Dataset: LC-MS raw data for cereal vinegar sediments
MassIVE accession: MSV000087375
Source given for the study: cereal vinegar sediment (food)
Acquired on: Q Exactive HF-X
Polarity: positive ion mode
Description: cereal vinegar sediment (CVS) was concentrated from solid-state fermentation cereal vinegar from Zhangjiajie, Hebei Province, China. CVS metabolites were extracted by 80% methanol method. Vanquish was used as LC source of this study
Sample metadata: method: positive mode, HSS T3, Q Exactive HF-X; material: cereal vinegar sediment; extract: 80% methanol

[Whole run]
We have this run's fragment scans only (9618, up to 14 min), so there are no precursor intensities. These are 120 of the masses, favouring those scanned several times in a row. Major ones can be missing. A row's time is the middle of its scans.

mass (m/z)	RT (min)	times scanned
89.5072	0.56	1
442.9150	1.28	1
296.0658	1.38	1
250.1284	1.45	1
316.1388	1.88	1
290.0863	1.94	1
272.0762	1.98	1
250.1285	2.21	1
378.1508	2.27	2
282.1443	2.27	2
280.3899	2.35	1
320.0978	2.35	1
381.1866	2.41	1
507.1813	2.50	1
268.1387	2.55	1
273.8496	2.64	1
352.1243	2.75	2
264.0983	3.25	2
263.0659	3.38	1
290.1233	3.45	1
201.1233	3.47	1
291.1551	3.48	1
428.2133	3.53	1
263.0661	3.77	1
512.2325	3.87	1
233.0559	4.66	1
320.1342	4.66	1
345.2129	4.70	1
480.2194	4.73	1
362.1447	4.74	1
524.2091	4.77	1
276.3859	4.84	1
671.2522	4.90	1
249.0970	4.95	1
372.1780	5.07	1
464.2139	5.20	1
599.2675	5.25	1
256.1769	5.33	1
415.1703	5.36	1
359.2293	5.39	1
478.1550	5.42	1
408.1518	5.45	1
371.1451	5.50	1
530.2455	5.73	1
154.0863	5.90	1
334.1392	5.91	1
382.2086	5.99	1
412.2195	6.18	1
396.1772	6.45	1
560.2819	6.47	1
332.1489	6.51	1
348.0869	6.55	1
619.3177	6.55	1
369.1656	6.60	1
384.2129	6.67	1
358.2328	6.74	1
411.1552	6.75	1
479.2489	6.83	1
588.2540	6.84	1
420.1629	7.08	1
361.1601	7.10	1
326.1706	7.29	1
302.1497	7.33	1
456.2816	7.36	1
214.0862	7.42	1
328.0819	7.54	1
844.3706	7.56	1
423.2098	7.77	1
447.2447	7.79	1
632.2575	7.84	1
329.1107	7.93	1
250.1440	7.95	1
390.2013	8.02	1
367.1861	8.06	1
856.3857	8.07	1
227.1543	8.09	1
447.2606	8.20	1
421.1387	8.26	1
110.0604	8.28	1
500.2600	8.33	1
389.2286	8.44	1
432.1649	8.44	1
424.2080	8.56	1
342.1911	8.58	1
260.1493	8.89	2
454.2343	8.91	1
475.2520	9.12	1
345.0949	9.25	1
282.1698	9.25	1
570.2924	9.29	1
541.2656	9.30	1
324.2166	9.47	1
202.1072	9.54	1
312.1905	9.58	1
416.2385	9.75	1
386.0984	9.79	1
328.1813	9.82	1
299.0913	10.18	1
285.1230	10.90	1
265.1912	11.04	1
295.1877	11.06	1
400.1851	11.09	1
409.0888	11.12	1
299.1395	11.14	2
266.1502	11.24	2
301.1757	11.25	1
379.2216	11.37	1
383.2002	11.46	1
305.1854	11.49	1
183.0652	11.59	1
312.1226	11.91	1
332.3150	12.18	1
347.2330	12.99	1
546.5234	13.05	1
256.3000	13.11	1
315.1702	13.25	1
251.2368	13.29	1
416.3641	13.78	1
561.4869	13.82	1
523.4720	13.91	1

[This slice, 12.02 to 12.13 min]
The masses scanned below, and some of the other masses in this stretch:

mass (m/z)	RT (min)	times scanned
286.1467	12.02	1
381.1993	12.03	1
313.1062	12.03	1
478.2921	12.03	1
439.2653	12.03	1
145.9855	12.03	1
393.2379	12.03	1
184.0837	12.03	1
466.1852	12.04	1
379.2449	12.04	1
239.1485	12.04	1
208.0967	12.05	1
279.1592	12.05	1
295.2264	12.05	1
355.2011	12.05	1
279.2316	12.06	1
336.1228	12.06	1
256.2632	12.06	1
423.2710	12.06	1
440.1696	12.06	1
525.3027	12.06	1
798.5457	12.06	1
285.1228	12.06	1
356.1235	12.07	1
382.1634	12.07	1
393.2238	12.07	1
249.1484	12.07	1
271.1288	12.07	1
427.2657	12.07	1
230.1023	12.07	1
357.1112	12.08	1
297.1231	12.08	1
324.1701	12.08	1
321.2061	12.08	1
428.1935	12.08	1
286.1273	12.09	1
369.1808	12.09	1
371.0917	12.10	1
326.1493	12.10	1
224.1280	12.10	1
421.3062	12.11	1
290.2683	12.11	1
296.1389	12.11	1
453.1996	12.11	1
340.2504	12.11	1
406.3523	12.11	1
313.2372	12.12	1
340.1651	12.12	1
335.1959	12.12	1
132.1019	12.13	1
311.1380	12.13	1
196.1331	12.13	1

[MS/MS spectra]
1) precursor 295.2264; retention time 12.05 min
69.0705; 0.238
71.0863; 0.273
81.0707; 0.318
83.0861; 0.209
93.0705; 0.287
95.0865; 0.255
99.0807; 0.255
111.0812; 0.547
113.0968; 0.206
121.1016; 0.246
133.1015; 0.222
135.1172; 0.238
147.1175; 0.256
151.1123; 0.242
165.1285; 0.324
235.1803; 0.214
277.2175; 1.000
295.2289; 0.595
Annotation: Tentative: FA 18:3;O (C18H30O3, [M+H]+). The places of the oxygens and of any double bond are not determined.
Peak assignments:
295.2289 = C18H31O3+ precursor
277.2175 = C18H29O2+ (loss of H2O)
165.1285 = C11H17O+
151.1123 = C10H15O+
147.1175 = C11H15+
135.1172 = C10H15+
133.1015 = C10H13+
121.1016 = C9H13+
113.0968 = C7H13O+
99.0807 = C6H11O+
95.0865 = C7H11+
93.0705 = C7H9+
83.0861 = C6H11+
81.0707 = C6H9+
71.0863 = C5H11+
69.0705 = C5H9+

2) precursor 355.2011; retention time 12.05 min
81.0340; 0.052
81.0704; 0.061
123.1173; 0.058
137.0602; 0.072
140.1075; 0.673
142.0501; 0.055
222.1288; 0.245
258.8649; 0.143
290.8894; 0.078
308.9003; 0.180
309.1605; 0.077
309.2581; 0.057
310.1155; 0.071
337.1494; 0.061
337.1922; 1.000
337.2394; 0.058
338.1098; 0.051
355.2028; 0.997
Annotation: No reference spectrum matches. Candidate ion formulas, none certain: C21H27N2O3+, score 0.92. If right, neutral C21H26N2O3, [M+H]+. Under C21H27N2O3+: peaks explained: 337.1922 C21H25N2O2+, 309.1605 C19H21N2O2+, 222.1288 C16H16N+, 142.0501 C6H8NO3+, 140.1075 C8H14NO+, 137.0602 C8H9O2+, 123.1173 C9H15+, 81.0704 C6H9+, 81.0340 C5H5O+. Losses from the precursor: H2O to 337.1922.

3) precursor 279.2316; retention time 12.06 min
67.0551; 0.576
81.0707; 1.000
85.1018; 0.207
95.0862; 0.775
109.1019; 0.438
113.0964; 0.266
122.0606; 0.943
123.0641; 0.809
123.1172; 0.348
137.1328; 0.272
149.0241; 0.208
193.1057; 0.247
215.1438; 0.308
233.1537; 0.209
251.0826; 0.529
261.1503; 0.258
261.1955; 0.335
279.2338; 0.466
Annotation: Composition C18H31O2+; not identified further.
Peak assignments:
279.2338 = C18H31O2+ precursor
137.1328 = C10H17+
123.1172 = C9H15+
113.0964 = C7H13O+
109.1019 = C8H13+
95.0862 = C7H11+
85.1018 = C6H13+
81.0707 = C6H9+
67.0551 = C5H7+

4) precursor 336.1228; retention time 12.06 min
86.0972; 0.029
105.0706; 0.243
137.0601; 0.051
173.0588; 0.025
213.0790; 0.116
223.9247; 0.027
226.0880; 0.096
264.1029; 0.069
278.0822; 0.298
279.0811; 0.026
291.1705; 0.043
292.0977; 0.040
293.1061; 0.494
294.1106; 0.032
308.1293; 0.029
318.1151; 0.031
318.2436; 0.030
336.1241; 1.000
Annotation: Ion formula probably C20H18NO4+.
Peak assignments:
336.1241 = C20H18NO4+ precursor
318.1151 = C20H16NO3+ (loss of H2O)
308.1293 = C19H18NO3+ (loss of CO)
293.1061 = C18H15NO3+•
292.0977 = C18H14NO3+ (loss of C2H4O)
278.0822 = C17H12NO3+ (loss of C3H6O)
264.1029 = C17H14NO2+ (loss of C3H4O2)
226.0880 = C14H12NO2+
213.0790 = C13H11NO2+•
137.0601 = C8H9O2+
105.0706 = C8H9+

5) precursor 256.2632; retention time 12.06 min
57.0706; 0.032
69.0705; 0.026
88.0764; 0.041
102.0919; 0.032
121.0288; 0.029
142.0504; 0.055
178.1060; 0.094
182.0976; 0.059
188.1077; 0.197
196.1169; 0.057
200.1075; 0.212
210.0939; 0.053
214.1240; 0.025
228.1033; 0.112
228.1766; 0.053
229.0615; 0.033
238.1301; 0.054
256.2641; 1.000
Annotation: Ion formula probably C16H34NO+. This spectrum alone may not be enough to confirm it.

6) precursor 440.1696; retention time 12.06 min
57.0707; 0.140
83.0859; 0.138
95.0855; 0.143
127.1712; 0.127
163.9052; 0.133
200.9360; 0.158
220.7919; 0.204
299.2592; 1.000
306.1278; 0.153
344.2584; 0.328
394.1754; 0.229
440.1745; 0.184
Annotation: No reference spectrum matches. No formula scored well. Low-mass fragments fit 95.0855 C7H11+, 83.0859 C6H11+, 57.0707 C4H9+.

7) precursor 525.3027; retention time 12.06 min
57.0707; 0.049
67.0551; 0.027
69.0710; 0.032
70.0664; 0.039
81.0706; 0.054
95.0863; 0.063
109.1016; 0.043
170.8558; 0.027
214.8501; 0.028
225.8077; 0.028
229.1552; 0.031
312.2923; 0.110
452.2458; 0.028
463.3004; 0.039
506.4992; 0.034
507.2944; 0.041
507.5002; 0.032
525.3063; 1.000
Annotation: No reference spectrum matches. Candidate ion formulas, none certain: C23H45N2O11+, score 0.26. Losses from the precursor: H2O to 507.2944. Low-mass fragments fit 109.1016 C8H13+, 95.0863 C7H11+, 81.0706 C6H9+, 67.0551 C5H7+, 57.0707 C4H9+.

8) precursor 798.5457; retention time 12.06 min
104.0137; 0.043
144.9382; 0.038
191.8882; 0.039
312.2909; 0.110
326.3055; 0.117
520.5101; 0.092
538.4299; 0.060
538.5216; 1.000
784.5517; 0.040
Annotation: Ion C40H81NO12P+, likely [M+H]+ of C40H80NO12P; structure open.
Peak assignments:
538.5216 = C34H68NO3+
520.5101 = C34H66NO2+
312.2909 = C19H38NO2+

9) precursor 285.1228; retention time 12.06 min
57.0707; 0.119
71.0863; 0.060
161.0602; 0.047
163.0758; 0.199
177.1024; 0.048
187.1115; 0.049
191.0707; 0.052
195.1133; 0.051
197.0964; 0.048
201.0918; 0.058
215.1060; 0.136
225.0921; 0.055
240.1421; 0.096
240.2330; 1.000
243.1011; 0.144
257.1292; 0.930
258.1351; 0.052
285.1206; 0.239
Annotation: Ion formula probably C16H17N2O3+.

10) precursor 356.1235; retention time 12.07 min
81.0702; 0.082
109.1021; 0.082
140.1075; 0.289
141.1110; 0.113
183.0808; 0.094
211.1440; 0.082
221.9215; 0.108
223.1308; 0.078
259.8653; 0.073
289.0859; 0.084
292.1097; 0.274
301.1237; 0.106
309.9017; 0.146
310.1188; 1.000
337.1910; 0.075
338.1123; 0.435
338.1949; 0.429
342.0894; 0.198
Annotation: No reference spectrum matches. No formula scored well. Losses from the precursor: CH2O2 to 310.1188, CH2O2 + H2O to 292.1097. Low-mass fragments fit 140.1075 C8H14NO+, 109.1021 C8H13+, 81.0702 C6H9+.

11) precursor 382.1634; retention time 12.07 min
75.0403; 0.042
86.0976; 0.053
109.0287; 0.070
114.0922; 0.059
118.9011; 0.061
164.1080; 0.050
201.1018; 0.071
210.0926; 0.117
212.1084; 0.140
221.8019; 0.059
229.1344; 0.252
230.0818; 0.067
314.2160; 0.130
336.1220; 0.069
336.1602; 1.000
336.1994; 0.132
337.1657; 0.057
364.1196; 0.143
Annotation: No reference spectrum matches. No formula scored well. Losses from the precursor: CH2O2 to 336.1602. Low-mass fragments fit 114.0922 C6H12NO+, 109.0287 C6H5O2+.

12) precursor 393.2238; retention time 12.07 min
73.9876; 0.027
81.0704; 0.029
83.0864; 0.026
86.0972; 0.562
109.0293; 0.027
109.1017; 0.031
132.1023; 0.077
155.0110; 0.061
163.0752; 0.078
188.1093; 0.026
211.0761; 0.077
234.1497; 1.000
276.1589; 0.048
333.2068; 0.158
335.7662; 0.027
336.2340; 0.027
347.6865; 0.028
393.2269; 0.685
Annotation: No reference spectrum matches. Candidate ion formulas, none certain: C17H33N2O8+, score 0.08. Low-mass fragments fit 132.1023 C6H14NO2+, 86.0972 C5H12N+.

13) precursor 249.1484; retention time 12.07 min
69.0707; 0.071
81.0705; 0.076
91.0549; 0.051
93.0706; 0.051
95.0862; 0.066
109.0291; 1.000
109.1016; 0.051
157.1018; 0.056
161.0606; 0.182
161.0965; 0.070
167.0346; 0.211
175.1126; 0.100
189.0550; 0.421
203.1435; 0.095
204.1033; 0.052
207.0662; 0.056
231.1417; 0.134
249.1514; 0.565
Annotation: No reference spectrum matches. No formula scored well. Low-mass fragments fit 157.1018 C12H13+, 109.1016 C8H13+, 109.0291 C6H5O2+, 95.0862 C7H11+, 93.0706 C7H9+, 91.0549 C7H7+, 81.0705 C6H9+, 69.0707 C5H9+.

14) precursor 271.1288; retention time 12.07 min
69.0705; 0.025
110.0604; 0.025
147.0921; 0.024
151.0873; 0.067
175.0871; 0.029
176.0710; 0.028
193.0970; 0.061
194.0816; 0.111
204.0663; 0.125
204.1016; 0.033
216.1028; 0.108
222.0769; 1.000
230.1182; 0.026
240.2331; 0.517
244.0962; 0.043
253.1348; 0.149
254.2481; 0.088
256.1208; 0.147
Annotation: Ion formula probably C12H19N2O5+.
Peak assignments:
222.0769 = C11H12NO4+
204.0663 = C11H10NO3+
194.0816 = C10H12NO3+ (loss of C2H7NO2)
151.0873 = C8H11N2O+

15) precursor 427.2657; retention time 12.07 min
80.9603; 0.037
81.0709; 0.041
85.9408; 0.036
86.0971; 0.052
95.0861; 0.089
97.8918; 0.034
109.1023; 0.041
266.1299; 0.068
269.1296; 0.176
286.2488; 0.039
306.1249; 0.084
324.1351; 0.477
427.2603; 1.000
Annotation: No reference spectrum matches. No formula scored well. Low-mass fragments fit 109.1023 C8H13+, 95.0861 C7H11+, 86.0971 C5H12N+, 81.0709 C6H9+.

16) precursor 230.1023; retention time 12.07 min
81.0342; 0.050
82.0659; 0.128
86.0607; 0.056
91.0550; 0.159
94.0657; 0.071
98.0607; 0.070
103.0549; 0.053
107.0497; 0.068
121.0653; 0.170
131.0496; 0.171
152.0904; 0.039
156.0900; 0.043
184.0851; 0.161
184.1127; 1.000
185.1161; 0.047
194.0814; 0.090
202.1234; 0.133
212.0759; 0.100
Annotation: Composition C10H16NO5+; not identified further. This scan alone may not settle the call.

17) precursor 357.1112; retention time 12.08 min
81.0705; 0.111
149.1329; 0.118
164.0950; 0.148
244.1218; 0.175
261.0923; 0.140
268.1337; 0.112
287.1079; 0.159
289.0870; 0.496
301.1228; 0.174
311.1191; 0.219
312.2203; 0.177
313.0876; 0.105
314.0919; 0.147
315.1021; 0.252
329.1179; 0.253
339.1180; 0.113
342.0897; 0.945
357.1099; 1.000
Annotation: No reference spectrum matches. Candidate ion formulas, none certain: C18H18ClN4O2+, score 0.63. If right, neutral C18H17ClN4O2, [M+H]+. Under C18H18ClN4O2+: assigned product ions: 329.1179 C17H18ClN4O+, 315.1021 C16H16ClN4O+, 301.1228 C16H18ClN4+, 289.0870 C14H14ClN4O+, 287.1079 C15H16ClN4+, 268.1337 C17H18NO2+, 81.0705 C6H9+. Losses from the precursor: CO to 329.1179, C2H2O to 315.1021.

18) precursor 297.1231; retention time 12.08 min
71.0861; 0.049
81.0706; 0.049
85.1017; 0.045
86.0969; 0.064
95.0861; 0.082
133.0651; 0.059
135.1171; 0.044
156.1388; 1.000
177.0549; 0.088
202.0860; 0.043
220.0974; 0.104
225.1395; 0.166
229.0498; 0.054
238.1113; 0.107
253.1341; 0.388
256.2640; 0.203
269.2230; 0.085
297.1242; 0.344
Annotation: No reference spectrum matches. No formula scored well. Losses from the precursor: CO2 to 253.1341. Low-mass fragments fit 156.1388 C9H18NO+, 95.0861 C7H11+, 86.0969 C5H12N+.

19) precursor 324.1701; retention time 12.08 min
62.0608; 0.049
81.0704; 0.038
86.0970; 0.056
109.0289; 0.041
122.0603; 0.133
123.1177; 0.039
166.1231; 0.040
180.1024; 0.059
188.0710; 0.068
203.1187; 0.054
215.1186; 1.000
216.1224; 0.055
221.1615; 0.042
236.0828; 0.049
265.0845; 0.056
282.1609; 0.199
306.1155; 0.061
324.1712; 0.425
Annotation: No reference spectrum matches. Candidate ion formulas, none certain: C19H22N3O2+, score 0.31. Losses from the precursor: C2H2O to 282.1609. Low-mass fragments fit 122.0603 C7H8NO+, 86.0970 C5H12N+.

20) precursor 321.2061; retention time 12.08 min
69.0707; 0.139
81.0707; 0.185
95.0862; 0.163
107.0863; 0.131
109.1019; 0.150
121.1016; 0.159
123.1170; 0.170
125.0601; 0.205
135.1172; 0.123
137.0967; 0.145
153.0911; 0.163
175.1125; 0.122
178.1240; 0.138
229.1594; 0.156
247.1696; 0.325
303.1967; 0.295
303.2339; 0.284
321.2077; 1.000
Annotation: Composition C19H29O4+; not identified further.
Peak assignments:
321.2077 = C19H29O4+ precursor
303.1967 = C19H27O3+ (loss of H2O)
247.1696 = C16H23O2+ (loss of C3H6O2)
229.1594 = C16H21O+ (loss of C3H8O3)
175.1125 = C12H15O+
153.0911 = C9H13O2+
137.0967 = C9H13O+
135.1172 = C10H15+
125.0601 = C7H9O2+
123.1170 = C9H15+
121.1016 = C9H13+
109.1019 = C8H13+
107.0863 = C8H11+
95.0862 = C7H11+
81.0707 = C6H9+
69.0707 = C5H9+

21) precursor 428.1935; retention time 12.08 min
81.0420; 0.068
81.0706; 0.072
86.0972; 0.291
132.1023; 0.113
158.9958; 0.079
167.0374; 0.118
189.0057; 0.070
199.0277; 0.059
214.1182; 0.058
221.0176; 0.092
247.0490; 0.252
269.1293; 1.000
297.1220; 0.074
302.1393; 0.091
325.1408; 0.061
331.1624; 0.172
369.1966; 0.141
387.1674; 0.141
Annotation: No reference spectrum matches. No formula scored well. Low-mass fragments fit 132.1023 C6H14NO2+, 86.0972 C5H12N+, 81.0706 C6H9+.

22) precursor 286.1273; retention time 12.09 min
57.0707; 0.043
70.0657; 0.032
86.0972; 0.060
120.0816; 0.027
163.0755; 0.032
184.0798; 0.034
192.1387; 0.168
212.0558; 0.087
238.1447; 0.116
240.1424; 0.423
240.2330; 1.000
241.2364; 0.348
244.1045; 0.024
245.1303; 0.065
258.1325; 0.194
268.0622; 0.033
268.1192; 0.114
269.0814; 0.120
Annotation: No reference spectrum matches. No formula scored well. Losses from the precursor: H2O to 268.1192, CO to 258.1325. Low-mass fragments fit 86.0972 C5H12N+.

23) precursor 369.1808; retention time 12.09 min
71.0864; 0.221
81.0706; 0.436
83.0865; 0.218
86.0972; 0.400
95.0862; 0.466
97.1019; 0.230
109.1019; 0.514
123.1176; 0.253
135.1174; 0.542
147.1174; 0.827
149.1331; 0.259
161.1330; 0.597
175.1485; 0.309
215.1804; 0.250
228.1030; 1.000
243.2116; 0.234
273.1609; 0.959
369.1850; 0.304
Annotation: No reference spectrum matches. Candidate ion formulas, none certain: C21H25N2O4+, score 0.80. If right, neutral C21H24N2O4, [M+H]+. Under C21H25N2O4+: fragment formulas: 273.1609 C16H21N2O2+, 228.1030 C14H14NO2+, 175.1485 C13H19+, 161.1330 C12H17+, 149.1331 C11H17+, 147.1174 C11H15+, 135.1174 C10H15+, 123.1176 C9H15+, 109.1019 C8H13+, 97.1019 C7H13+, 95.0862 C7H11+, 86.0972 C5H12N+, 83.0865 C6H11+, 81.0706 C6H9+, 71.0864 C5H11+.

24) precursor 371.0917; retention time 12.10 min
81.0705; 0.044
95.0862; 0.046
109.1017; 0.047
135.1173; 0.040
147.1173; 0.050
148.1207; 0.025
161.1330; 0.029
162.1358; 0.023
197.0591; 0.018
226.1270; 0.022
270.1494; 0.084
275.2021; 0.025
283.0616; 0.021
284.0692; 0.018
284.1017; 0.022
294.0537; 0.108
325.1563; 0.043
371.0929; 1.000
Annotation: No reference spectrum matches. No formula scored well. Low-mass fragments fit 161.1330 C12H17+, 147.1173 C11H15+, 135.1173 C10H15+, 109.1017 C8H13+, 95.0862 C7H11+, 81.0705 C6H9+.

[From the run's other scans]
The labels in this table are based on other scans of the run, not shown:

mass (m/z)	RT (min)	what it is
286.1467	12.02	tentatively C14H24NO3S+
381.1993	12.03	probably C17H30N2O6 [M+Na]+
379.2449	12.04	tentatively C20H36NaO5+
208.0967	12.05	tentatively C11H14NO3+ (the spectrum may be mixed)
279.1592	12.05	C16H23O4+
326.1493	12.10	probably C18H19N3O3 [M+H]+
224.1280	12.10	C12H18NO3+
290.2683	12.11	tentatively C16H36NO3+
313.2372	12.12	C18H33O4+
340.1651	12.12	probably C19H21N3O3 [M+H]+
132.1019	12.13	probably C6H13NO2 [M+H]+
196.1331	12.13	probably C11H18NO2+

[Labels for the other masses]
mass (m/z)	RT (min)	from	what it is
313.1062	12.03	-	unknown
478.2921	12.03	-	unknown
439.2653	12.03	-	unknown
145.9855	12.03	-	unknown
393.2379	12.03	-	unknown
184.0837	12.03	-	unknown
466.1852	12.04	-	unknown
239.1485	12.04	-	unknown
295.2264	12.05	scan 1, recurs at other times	tentatively FA 18:3;O or an isomer, C18H30O3 [M+H]+ (perhaps background, or a peak's tail)
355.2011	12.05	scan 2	unknown
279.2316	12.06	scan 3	C18H31O2+
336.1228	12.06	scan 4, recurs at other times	tentatively C20H18NO4+ (perhaps background, or a peak's tail)
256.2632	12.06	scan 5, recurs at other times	tentatively C16H34NO+ (perhaps background, or a peak's tail)
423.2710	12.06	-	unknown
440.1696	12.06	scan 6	unknown
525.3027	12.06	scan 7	unknown
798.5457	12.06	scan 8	probably C40H80NO12P [M+H]+
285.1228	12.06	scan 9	tentatively C16H17N2O3+
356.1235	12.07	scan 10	unknown
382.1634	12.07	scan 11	unknown
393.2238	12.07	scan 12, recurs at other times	unknown (perhaps background, or a peak's tail)
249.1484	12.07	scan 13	unknown
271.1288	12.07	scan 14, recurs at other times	tentatively C12H19N2O5+ (perhaps background, or a peak's tail)
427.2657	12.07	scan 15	unknown
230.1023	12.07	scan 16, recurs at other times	probably C10H16NO5+ (perhaps background, or a peak's tail)
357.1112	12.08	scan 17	unknown
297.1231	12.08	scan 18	unknown
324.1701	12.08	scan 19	unknown
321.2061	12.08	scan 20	C19H29O4+
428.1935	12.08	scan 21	unknown
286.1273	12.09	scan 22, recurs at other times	unknown (perhaps background, or a peak's tail)
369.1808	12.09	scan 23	unknown
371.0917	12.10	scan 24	unknown
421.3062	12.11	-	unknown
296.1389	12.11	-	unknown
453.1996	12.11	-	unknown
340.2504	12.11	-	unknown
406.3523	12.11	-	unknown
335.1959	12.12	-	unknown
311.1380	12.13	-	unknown